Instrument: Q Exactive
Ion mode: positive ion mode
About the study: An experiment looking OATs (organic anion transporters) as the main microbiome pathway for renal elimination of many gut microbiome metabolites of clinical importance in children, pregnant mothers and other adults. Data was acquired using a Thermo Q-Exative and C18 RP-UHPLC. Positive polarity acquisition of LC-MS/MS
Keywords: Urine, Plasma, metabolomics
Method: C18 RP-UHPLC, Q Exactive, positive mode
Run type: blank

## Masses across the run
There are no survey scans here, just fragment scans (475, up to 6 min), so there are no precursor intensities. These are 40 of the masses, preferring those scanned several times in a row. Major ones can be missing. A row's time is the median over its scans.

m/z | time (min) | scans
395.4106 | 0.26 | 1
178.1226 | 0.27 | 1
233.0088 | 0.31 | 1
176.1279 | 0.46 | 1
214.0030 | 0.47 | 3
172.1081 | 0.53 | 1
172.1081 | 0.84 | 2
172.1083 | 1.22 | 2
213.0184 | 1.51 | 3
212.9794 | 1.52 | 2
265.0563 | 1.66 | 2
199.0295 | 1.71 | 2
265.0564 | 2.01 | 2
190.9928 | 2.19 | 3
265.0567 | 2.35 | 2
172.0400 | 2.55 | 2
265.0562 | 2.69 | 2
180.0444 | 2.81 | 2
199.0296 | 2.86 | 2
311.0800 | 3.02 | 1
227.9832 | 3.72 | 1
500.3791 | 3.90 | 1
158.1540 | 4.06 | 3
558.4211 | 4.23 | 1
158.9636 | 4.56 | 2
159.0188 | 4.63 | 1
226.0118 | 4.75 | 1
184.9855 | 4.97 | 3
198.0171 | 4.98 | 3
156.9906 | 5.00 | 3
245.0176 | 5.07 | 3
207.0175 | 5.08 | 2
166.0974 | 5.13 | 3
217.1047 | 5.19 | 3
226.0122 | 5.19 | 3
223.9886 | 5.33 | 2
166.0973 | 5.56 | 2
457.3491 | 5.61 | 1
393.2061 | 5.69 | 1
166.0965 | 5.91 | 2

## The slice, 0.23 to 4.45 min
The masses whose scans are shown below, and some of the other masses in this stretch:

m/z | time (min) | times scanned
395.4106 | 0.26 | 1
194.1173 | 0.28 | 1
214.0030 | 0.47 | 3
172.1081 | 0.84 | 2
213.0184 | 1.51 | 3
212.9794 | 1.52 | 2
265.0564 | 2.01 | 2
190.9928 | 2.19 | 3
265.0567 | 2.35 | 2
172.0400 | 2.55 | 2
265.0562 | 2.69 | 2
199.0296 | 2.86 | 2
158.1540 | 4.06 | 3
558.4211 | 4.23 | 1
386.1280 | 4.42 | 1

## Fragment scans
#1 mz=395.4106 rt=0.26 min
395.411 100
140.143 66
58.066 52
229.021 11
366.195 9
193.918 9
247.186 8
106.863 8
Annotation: [M+H]+ of C24H50N4; best candidate, uncertain: HALS: 61260-55-7, CC1(C)CC(NCCCCCCNC2CC(C)(C)NC(C)(C)C2)CC(C)(C)N1. Estimated probability 0.51.
Peak assignments: m/z 58.066 C3H8N+ | m/z 140.143 C9H18N+ | m/z 395.411 C24H51N4+ (precursor)
Possible structures for C24H50N4 [M+H]+ (probability): HALS: 61260-55-7, CC1(C)CC(NCCCCCCNC2CC(C)(C)NC(C)(C)C2)CC(C)(C)N1: 0.51 | not listed: 0.49

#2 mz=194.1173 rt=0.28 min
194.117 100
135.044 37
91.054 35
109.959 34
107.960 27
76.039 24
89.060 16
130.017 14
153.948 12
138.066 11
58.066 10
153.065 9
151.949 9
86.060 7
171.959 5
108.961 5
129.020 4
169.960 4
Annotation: Ion formula C11H16NO2+; adduct and structure open. A better scan would help confirm this. Estimated probability 0.98.
Peak assignments: m/z 58.066 C3H8N+ loss of C8H8O2 | m/z 76.039 C2H6NO2+ loss of C9H10 | m/z 86.060 C4H8NO+ loss of C7H8O | m/z 91.054 C7H7+ loss of C4H9NO2 | m/z 135.044 C8H7O2+ loss of C3H9N | m/z 194.117 C11H16NO2+ (precursor)

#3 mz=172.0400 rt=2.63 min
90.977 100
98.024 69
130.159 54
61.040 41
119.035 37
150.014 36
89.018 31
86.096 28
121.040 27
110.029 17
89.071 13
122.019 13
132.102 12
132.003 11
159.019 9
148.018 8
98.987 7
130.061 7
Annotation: No annotation.

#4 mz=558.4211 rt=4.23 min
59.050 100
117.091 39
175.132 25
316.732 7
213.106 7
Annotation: Ion formula probably C27H60NO10+. Estimated probability 0.81.
Peak assignments: m/z 59.050 C3H7O+ | m/z 117.091 C6H13O2+ | m/z 175.132 C9H19O3+
Possible structures for C27H56O10 [M+NH4]+ (probability): PPG (9), CC(O)COC(C)COC(C)COC(C)COC(C)COC(C)COC(C)COC(C)COC(C)CO: 0.37 | not listed: 0.63

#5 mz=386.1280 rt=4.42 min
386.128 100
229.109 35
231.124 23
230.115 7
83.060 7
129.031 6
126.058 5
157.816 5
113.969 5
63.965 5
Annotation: Likely formula C18H19N5O3S ([M+H]+, ion C18H20N5O3S+). Estimated probability 0.93. Likely class: Benzene and substituted derivatives. A better scan would help confirm this.
Peak assignments: m/z 83.060 C4H7N2+ | m/z 229.109 C12H13N4O+ loss of C6H7NO2S | m/z 231.124 C12H15N4O+ loss of C6H5NO2S | m/z 386.128 C18H20N5O3S+ (precursor)
Possible structures for C18H19N5O3S [M+H]+ (probability): Nc1ccc(S(=O)(=O)Nc2nc3ccccc3nc2N2CCOCC2)cc1: 0.10 | not listed: 0.90

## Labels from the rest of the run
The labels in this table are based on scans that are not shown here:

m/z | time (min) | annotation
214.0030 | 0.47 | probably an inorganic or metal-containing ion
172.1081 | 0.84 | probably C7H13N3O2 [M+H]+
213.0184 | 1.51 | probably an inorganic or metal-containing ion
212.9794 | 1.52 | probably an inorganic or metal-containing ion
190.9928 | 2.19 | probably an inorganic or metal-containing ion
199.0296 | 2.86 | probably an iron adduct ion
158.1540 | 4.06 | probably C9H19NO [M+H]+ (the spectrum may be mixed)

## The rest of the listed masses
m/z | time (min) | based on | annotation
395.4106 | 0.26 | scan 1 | tentatively HALS: 61260-55-7, C24H50N4 [M+H]+, usually a lab contaminant
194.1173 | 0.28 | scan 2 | probably C11H16NO2+
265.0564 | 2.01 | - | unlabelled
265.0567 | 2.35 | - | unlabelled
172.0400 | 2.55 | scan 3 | unlabelled
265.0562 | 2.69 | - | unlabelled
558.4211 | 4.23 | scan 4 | tentatively C27H60NO10+
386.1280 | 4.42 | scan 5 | probably C18H19N5O3S [M+H]+